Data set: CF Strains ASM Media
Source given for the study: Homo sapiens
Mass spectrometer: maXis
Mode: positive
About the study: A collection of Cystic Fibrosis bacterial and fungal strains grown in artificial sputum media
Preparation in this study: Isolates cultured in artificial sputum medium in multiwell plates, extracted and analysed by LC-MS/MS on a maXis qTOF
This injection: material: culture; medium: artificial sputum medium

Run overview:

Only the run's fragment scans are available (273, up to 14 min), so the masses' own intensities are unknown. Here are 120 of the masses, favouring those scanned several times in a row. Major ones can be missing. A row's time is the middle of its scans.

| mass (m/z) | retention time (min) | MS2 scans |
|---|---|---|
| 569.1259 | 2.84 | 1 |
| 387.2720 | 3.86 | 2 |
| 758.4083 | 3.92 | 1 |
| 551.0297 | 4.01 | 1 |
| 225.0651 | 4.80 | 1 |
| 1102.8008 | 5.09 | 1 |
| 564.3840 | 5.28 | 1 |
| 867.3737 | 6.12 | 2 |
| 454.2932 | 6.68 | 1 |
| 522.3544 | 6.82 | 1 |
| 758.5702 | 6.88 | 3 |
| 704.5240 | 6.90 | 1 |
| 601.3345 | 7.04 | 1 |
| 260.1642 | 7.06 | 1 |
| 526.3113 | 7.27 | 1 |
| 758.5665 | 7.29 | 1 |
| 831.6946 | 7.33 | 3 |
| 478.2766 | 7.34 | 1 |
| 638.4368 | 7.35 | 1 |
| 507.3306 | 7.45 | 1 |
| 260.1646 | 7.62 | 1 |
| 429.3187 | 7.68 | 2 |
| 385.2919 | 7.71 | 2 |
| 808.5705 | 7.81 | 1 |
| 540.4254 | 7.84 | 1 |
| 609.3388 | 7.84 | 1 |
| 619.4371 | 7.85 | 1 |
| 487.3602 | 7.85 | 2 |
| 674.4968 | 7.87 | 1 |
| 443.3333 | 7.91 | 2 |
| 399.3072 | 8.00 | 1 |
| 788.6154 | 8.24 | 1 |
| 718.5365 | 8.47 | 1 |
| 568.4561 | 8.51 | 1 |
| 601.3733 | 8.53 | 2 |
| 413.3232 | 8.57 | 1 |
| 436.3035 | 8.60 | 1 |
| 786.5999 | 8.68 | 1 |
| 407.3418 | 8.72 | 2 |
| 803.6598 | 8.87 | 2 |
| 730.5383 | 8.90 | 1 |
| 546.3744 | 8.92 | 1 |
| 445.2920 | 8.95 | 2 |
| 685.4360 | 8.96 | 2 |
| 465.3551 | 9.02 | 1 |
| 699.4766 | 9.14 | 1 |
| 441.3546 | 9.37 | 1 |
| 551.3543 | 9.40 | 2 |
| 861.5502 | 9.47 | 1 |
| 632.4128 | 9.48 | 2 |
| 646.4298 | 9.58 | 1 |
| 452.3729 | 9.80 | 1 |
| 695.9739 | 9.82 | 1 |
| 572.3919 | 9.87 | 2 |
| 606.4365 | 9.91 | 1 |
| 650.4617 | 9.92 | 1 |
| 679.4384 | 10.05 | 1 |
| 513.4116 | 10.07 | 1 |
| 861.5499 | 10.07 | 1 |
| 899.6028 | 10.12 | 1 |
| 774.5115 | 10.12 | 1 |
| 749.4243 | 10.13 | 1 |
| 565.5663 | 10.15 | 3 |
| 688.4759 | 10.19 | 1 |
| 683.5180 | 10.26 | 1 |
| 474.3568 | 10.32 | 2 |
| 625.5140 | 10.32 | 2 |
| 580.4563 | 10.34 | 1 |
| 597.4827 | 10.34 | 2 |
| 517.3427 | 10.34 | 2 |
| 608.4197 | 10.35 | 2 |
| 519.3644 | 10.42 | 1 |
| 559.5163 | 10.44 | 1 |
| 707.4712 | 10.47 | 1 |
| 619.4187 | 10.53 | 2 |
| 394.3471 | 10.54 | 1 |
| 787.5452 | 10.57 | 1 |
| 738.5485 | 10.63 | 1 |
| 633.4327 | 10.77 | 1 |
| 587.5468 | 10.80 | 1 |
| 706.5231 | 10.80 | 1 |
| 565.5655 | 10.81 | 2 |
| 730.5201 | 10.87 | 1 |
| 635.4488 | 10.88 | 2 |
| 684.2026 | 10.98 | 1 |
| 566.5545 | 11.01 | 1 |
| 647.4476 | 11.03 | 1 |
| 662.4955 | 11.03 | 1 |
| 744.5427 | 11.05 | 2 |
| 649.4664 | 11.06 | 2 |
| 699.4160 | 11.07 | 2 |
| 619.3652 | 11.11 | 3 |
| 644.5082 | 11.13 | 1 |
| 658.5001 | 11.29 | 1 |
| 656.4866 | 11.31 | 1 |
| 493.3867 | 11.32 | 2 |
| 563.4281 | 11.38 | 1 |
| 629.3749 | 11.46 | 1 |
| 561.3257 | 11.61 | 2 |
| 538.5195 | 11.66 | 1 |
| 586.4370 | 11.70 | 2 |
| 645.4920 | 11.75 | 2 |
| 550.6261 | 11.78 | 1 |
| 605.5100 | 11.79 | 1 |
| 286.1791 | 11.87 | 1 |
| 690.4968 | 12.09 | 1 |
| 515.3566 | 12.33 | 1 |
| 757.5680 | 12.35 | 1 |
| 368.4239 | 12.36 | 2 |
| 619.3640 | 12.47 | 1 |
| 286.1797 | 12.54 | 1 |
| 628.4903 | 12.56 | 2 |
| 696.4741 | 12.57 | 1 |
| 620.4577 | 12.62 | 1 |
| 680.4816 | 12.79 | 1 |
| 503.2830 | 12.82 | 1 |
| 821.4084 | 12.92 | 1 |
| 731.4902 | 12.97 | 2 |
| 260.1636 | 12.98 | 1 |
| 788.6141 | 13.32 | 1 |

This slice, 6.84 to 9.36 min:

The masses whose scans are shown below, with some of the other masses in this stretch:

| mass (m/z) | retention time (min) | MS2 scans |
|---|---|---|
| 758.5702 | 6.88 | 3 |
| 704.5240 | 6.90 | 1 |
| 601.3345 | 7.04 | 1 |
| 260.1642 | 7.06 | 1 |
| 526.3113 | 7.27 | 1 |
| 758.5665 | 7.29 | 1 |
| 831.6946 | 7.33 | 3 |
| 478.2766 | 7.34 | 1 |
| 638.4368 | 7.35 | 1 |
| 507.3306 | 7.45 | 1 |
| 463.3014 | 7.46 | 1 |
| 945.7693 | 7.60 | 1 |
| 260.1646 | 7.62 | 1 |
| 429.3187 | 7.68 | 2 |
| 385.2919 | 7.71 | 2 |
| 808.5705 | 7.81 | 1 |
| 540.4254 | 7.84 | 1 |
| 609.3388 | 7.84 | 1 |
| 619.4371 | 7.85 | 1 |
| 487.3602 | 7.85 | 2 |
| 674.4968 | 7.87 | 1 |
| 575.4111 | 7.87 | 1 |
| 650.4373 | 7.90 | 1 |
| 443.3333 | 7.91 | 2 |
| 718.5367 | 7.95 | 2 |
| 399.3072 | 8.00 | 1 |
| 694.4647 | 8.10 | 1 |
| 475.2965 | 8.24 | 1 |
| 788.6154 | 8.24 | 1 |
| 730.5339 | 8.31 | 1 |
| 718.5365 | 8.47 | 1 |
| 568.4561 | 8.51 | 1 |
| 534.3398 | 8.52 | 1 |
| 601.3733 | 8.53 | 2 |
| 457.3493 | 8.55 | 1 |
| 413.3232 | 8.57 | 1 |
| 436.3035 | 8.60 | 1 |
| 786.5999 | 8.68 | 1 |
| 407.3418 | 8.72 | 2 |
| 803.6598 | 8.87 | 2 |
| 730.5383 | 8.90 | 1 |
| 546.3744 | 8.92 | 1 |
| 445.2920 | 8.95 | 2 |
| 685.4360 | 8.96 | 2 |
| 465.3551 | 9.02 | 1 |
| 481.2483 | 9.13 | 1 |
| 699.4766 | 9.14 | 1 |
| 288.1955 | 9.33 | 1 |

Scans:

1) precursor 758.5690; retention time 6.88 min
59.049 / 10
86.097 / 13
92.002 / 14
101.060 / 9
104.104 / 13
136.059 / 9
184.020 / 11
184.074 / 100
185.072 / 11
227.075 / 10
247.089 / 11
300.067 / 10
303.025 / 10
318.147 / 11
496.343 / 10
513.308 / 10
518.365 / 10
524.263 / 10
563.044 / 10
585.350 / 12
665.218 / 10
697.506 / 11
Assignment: Lipid: PC 34:2 (C42H80NO8P, [M+H]+).
Fragment ions: m/z 59.049 C3H7O+; m/z 86.097 C5H12N+; m/z 101.060 C5H9O2+; m/z 184.074 C5H15NO4P+; m/z 496.343 C24H51NO7P+

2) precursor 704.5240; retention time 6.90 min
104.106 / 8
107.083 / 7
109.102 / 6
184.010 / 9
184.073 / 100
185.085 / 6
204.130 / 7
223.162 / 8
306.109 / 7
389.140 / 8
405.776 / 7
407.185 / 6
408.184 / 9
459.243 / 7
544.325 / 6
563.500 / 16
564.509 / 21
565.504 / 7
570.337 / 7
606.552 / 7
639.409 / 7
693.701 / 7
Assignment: Composition C38H75NO8P+; not identified further. Estimated probability 0.90. Likely class: Glycerophospholipids.
Fragment ions: m/z 109.102 C8H13+; m/z 184.073 C5H15NO4P+; m/z 306.109 C12H21NO6P+; m/z 407.185 C18H32O8P+; m/z 563.500 C36H67O4+; m/z 564.509 C32H71NO4P+

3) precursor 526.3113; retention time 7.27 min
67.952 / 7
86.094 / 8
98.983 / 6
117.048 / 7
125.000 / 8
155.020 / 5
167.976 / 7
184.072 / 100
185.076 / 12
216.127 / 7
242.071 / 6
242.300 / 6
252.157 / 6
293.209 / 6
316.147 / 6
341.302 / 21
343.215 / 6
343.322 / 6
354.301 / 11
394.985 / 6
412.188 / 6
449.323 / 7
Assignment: A weak lead: LPS 18:0, C24H48NO9P, [M+H]+. This scan alone may not settle the call. Estimated probability 0.72.
Fragment ions: m/z 98.983 H4O4P+; m/z 125.000 C2H6O4P+; m/z 184.072 C5H15NO4P+; m/z 343.322 C21H43O3+; m/z 354.301 C21H40NO3+

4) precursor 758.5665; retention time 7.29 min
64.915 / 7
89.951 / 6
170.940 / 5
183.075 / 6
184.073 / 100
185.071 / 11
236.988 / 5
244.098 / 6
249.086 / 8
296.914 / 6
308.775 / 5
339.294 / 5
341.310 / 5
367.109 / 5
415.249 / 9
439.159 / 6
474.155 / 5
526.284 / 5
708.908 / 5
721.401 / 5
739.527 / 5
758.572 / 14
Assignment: [M+H]+ of PC 34:2, C42H80NO8P (rule-based lipid annotation). Sum composition; the individual chains are not resolved.
Fragment ions: m/z 184.073 C5H15NO4P+; m/z 244.098 C14H14NO3+; m/z 758.572 C42H81NO8P+ (precursor)

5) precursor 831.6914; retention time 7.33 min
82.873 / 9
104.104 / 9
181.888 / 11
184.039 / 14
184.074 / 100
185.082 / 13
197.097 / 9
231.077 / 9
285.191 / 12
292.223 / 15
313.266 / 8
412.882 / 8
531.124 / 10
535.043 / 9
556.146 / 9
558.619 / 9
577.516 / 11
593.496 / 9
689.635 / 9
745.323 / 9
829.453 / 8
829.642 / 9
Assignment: Ion formula probably C47H96N2O7P+. This scan alone may not settle the call. Estimated probability 0.74.
Fragment ions: m/z 184.039 C11H6NO2+; m/z 184.074 C5H15NO4P+; m/z 185.082 C9H13O4+; m/z 197.097 C14H13O+

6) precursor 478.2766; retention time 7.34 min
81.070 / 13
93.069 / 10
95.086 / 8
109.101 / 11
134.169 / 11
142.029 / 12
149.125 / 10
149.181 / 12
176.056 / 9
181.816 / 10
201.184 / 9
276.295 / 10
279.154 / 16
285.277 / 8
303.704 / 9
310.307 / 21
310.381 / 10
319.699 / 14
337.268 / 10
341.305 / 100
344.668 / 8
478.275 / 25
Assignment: Ion formula probably C26H40NO7+. This spectrum alone may not be enough to confirm it.

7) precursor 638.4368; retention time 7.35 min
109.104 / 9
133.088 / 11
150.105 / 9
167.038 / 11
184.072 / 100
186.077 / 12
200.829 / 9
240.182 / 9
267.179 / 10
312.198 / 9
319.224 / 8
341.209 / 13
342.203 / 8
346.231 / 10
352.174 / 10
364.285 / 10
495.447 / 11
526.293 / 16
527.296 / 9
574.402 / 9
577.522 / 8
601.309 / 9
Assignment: A weak lead: PS O-26:0, C32H64NO9P, [M+H]+. This scan alone may not settle the call. Estimated probability 0.63.
Fragment ions: m/z 184.072 C5H15NO4P+; m/z 267.179 C12H27O6+; m/z 312.198 C20H26NO2+; m/z 319.224 C20H31O3+; m/z 342.203 C14H33NO6P+

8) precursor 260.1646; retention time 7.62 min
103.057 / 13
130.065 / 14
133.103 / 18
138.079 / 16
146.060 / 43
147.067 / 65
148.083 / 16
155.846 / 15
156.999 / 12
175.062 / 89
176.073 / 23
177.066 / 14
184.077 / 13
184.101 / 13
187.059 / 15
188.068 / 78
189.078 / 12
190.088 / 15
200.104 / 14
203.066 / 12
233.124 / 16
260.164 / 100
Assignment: C16H22NO2+; most likely C16H21NO2 as [M+H]+. No structure assigned.

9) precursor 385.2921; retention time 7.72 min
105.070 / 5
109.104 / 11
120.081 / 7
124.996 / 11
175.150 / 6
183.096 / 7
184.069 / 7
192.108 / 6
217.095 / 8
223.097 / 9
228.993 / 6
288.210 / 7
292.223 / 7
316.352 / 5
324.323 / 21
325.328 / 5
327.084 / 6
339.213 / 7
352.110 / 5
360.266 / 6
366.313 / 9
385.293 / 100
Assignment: Fragments with one fitting formula: 120.081 C8H10N+, 105.070 C8H9+.

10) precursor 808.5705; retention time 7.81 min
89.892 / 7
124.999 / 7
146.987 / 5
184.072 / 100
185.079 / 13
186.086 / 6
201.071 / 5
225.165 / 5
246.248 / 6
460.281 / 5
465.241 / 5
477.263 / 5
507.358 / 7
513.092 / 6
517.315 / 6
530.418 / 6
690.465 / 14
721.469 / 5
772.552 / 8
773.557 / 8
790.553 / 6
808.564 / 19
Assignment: C42H83NO11P+; most likely C42H82NO11P as [M+H]+. No structure assigned. Estimated probability 0.82.
Possible structures (probability): CCCCCCCCCCCCCCCC(=O)OCC(COP(=O)([O-])OCC[N+](C)(C)C)OC(=O)CCCCCCCC1OOC(CCCCCCCC)O1 as [M+H]+ (40%); CCCCCCCCCCCCCCCC(=O)OCC(COP(=O)(O)OCC[N+](C)(C)C)OC(=O)CCCCCCCC1OOOC1CCCCCCCC as [M]+ (6%); something else (54%)
Fragment ions: m/z 124.999 C2H6O4P+; m/z 184.072 C5H15NO4P+; m/z 201.071 C16H9+; m/z 225.165 C17H21+; m/z 460.281 C23H43NO6P+; m/z 477.263 C23H42O8P+; m/z 517.315 C23H50O10P+; m/z 721.469 C37H70O11P+ loss of C5H13N; m/z 772.552 C42H79NO9P+ loss of 2 H2O; m/z 790.553 C42H81NO10P+ loss of H2O; m/z 808.564 C42H83NO11P+ (precursor)

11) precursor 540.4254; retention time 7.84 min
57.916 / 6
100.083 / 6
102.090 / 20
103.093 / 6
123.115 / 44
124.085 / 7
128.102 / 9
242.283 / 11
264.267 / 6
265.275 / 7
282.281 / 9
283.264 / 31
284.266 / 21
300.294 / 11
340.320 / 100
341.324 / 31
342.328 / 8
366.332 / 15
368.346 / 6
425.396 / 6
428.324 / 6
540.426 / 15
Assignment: C31H58NO6+; most likely C31H57NO6 as [M+H]+. No structure assigned. Estimated probability 0.75. Likely class: Fatty Acyls.
Possible structures for C31H57NO6 [M+H]+ (probability): CCCCCCCCCCCCCCCC(=O)OCCN1C(C)(C)CC(OC(=O)CCC(=O)O)CC1(C)C (in silico) (23%); something else (77%)
Fragment ions: m/z 102.090 C5H12NO+; m/z 242.283 C16H36N+; m/z 264.267 C18H34N+; m/z 282.281 C18H36NO+; m/z 283.264 C18H35O2+; m/z 340.320 C21H42NO2+; m/z 425.396 C27H53O3+; m/z 540.426 C31H58NO6+ (precursor)

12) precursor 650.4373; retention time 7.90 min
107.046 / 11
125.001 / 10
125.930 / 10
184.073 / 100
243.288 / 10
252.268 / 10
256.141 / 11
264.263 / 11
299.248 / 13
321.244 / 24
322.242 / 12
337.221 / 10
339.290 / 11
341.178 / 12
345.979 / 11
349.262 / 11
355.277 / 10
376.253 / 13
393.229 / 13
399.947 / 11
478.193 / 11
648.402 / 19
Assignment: A weak lead: PC 25:1;O, C33H64NO9P, [M+H]+. Estimated probability 0.58.
Fragment ions: m/z 125.001 C2H6O4P+; m/z 184.073 C5H15NO4P+; m/z 252.268 C17H34N+; m/z 321.244 C20H33O3+; m/z 339.290 C21H39O3+

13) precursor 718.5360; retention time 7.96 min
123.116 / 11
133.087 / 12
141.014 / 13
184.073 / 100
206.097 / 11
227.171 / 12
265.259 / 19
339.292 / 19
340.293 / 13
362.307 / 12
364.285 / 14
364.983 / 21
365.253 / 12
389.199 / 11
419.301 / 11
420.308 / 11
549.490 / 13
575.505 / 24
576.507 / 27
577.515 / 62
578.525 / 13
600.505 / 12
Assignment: Ion formula probably C39H77NO8P+. Estimated probability 0.83. Likely class: Glycerophospholipids.
Fragment ions: m/z 123.116 C9H15+; m/z 184.073 C5H15NO4P+; m/z 206.097 C15H12N+; m/z 362.307 C23H40NO2+; m/z 364.285 C22H38NO3+; m/z 549.490 C35H65O4+; m/z 575.505 C37H67O4+; m/z 576.507 C33H71NO4P+; m/z 578.525 C33H73NO4P+

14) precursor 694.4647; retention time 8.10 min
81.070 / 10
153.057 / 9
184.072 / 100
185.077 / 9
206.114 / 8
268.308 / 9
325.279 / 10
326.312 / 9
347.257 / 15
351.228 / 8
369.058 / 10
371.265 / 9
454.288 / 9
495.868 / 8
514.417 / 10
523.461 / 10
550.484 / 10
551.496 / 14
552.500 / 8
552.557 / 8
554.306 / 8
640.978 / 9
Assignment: A weak lead: PS 29:0, C35H68NO10P, [M+H]+. Estimated probability 0.58.
Fragment ions: m/z 81.070 C6H9+; m/z 184.072 C5H15NO4P+; m/z 347.257 C22H35O3+; m/z 351.228 C17H36O5P+; m/z 550.484 C34H64NO4+; m/z 552.500 C34H66NO4+; m/z 554.306 C25H49NO10P+

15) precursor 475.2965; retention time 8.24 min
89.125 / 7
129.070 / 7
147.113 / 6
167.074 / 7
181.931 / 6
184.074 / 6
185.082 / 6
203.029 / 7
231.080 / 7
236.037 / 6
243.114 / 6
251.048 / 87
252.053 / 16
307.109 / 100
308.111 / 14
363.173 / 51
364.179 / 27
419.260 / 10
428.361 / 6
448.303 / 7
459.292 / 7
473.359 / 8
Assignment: [M+H]+ of C28H43O4P; best candidate, uncertain: bis(2,4-ditert-butylphenyl) hydrogen phosphate, CC(C)(C)c1ccc(OP(=O)(O)Oc2ccc(C(C)(C)C)cc2C(C)(C)C)c(C(C)(C)C)c1. Estimated probability 0.65. Likely class: Organic phosphoric acids and derivatives.
Possible structures for C28H43O4P [M+H]+ (probability): bis(2,4-ditert-butylphenyl) hydrogen phosphate, CC(C)(C)c1ccc(OP(=O)(O)Oc2ccc(C(C)(C)C)cc2C(C)(C)C)c(C(C)(C)C)c1 (65%); something else (35%)
Fragment ions: m/z 129.070 C10H9+; m/z 243.114 C12H20O3P+; m/z 307.109 C16H20O4P+; m/z 363.173 C20H28O4P+

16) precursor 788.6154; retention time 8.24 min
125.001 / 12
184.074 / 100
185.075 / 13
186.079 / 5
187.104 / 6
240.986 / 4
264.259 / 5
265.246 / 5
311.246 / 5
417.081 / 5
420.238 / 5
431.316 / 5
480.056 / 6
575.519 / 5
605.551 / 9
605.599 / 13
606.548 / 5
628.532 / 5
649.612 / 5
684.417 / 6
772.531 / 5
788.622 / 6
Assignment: Level 3: PC 36:1 | C44H86NO8P | [M+H]+. Sum composition; the individual chains are not resolved.
Fragment ions: m/z 125.001 C2H6O4P+; m/z 184.074 C5H15NO4P+; m/z 431.316 C27H43O4+; m/z 605.551 C39H73O4+; m/z 606.548 C38H72NO4+; m/z 649.612 C42H81O4+; m/z 788.622 C44H87NO8P+ (precursor)

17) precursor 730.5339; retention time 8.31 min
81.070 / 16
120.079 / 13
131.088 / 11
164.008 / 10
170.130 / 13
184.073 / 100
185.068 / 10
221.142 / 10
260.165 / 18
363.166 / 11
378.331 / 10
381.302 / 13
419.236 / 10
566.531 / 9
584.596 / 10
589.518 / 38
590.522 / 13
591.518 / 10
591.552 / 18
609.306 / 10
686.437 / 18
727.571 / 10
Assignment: Ion formula probably C40H77NO8P+. Estimated probability 0.58.
Fragment ions: m/z 81.070 C6H9+; m/z 184.073 C5H15NO4P+; m/z 260.165 C16H22NO2+; m/z 381.302 C23H41O4+; m/z 566.531 C39H68NO+; m/z 589.518 C38H69O4+

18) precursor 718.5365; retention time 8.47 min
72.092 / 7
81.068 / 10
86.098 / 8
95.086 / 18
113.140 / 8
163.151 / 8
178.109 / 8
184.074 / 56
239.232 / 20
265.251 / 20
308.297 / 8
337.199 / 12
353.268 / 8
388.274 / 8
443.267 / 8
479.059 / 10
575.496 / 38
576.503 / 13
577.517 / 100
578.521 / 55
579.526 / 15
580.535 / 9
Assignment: Composition C39H77NO8P+; not identified further. Estimated probability 0.99.
Fragment ions: m/z 95.086 C7H11+; m/z 265.251 C18H33O+; m/z 308.297 C20H38NO+; m/z 337.199 C19H29O5+; m/z 353.268 C21H37O4+; m/z 577.517 C37H69O4+

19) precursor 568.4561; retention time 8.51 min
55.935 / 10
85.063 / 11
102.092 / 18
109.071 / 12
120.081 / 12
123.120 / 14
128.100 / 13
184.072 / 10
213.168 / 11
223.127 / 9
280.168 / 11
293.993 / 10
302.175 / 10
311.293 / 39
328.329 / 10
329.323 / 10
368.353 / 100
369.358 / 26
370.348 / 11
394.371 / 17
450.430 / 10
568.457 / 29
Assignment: C33H62NO6+; most likely C33H61NO6 as [M+H]+. No structure assigned. This scan alone may not settle the call. Estimated probability 0.79.
Possible structures for C33H61NO6 [M+H]+ (probability): CCCCCCCCCCCCCCCCCC(=O)OCCN1C(C)(C)CC(OC(=O)CCC(=O)O)CC1(C)C (in silico) (15%); something else (85%)
Fragment ions: m/z 102.092 C5H12NO+; m/z 120.081 C8H10N+; m/z 280.168 C19H22NO+; m/z 302.175 C18H24NO3+; m/z 311.293 C20H39O2+; m/z 368.353 C23H46NO2+; m/z 394.371 C25H48NO2+; m/z 450.430 C29H56NO2+; m/z 568.457 C33H62NO6+ (precursor)

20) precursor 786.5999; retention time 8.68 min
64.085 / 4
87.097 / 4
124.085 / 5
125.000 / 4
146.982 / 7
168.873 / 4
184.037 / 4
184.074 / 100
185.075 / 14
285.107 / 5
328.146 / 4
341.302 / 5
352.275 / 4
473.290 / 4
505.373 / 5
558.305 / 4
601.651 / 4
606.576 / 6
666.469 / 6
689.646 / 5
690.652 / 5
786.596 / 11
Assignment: Composition C44H85NO8P+; not identified further. Estimated probability 0.99.
Fragment ions: m/z 184.074 C5H15NO4P+; m/z 341.302 C21H41O3+; m/z 786.596 C44H85NO8P+ (precursor)

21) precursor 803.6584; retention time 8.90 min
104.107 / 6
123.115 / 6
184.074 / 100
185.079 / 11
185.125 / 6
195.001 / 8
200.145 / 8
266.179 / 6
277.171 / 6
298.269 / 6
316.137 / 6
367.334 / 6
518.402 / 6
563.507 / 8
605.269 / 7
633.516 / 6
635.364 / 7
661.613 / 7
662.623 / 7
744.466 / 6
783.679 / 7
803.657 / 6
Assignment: Ion formula probably C45H92N2O7P+. This scan alone may not settle the call. Estimated probability 0.78.
Fragment ions: m/z 104.107 C5H14NO+; m/z 200.145 C14H18N+; m/z 563.507 C36H67O4+; m/z 662.623 C39H85NO4P+; m/z 803.657 C45H92N2O7P+ (precursor)

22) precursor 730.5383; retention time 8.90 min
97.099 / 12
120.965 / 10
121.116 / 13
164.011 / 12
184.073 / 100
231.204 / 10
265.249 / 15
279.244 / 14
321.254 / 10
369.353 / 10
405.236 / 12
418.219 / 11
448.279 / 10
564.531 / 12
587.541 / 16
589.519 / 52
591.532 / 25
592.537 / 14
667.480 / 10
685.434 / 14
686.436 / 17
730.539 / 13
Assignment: Ion formula probably C40H77NO8P+. Estimated probability 0.75. Likely class: Glycerophospholipids.
Fragment ions: m/z 164.011 C4H7NO4P+; m/z 184.073 C5H15NO4P+; m/z 321.254 C17H38O3P+; m/z 369.353 C27H45+; m/z 448.279 C22H43NO6P+; m/z 587.541 C39H71O3+; m/z 589.519 C38H69O4+; m/z 591.532 C38H71O4+; m/z 730.539 C40H77NO8P+ (precursor)

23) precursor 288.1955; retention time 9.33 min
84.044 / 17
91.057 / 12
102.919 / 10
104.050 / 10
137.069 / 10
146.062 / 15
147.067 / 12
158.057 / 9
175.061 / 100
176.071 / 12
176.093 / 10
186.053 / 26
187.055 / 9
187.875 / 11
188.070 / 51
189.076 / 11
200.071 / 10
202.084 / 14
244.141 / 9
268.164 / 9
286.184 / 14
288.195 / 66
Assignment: Composition C18H26NO2+; not identified further. Estimated probability 0.98. Likely class: Quinolines and derivatives.
Fragment ions: m/z 84.044 C4H6NO+; m/z 104.050 C7H6N+; m/z 176.071 C10H10NO2+; m/z 188.070 C11H10NO2+; m/z 288.195 C18H26NO2+ (precursor)

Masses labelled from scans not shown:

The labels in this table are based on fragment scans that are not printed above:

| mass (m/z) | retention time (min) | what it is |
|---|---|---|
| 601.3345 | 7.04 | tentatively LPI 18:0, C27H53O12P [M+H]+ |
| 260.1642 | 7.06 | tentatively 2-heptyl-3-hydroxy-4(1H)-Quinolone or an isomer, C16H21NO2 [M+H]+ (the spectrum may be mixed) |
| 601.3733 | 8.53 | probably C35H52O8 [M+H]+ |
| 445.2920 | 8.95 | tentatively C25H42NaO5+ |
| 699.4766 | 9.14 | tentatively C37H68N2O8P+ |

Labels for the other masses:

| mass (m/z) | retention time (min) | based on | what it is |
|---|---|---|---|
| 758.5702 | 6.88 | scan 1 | PC 34:2, C42H80NO8P [M+H]+ |
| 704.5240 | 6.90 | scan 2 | C38H75NO8P+ |
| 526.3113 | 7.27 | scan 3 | tentatively LPS 18:0, C24H48NO9P [M+H]+ |
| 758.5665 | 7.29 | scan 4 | PC 34:2, C42H80NO8P [M+H]+ |
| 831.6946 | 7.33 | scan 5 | tentatively C47H96N2O7P+ |
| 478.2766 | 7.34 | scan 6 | tentatively C26H40NO7+ |
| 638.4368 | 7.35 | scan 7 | tentatively PS O-26:0, C32H64NO9P [M+H]+ |
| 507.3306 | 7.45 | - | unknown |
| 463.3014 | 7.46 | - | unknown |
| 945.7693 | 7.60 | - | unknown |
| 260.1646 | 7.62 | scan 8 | probably C16H21NO2 [M+H]+ |
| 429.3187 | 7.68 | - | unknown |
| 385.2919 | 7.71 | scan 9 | unknown |
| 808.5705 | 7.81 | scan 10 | probably C42H82NO11P [M+H]+ |
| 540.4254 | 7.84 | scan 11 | probably C31H57NO6 [M+H]+ |
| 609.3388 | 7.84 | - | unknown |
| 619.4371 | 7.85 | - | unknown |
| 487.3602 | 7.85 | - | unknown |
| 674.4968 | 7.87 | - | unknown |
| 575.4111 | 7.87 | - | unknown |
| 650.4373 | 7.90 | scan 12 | tentatively PC 25:1;O, C33H64NO9P [M+H]+ |
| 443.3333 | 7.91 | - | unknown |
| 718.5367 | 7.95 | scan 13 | tentatively C39H77NO8P+ |
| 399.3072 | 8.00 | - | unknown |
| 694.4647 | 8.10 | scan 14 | tentatively PS 29:0, C35H68NO10P [M+H]+ |
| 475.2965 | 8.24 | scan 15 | tentatively bis(2,4-ditert-butylphenyl) hydrogen phosphate, C28H43O4P [M+H]+, usually a lab contaminant |
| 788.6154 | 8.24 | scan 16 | PC 36:1, C44H86NO8P [M+H]+ |
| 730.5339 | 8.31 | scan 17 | tentatively C40H77NO8P+ |
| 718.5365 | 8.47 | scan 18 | C39H77NO8P+ |
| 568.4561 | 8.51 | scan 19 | probably C33H61NO6 [M+H]+ |
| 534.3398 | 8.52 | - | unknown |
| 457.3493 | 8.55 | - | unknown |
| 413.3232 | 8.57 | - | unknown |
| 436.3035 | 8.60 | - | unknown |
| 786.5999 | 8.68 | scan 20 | C44H85NO8P+ |
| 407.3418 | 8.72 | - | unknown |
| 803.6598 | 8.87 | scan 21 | tentatively C45H92N2O7P+ |
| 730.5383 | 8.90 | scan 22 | tentatively C40H77NO8P+ |
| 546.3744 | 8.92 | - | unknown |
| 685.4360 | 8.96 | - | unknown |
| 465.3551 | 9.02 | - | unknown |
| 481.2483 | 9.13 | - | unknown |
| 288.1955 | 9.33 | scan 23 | C18H26NO2+ |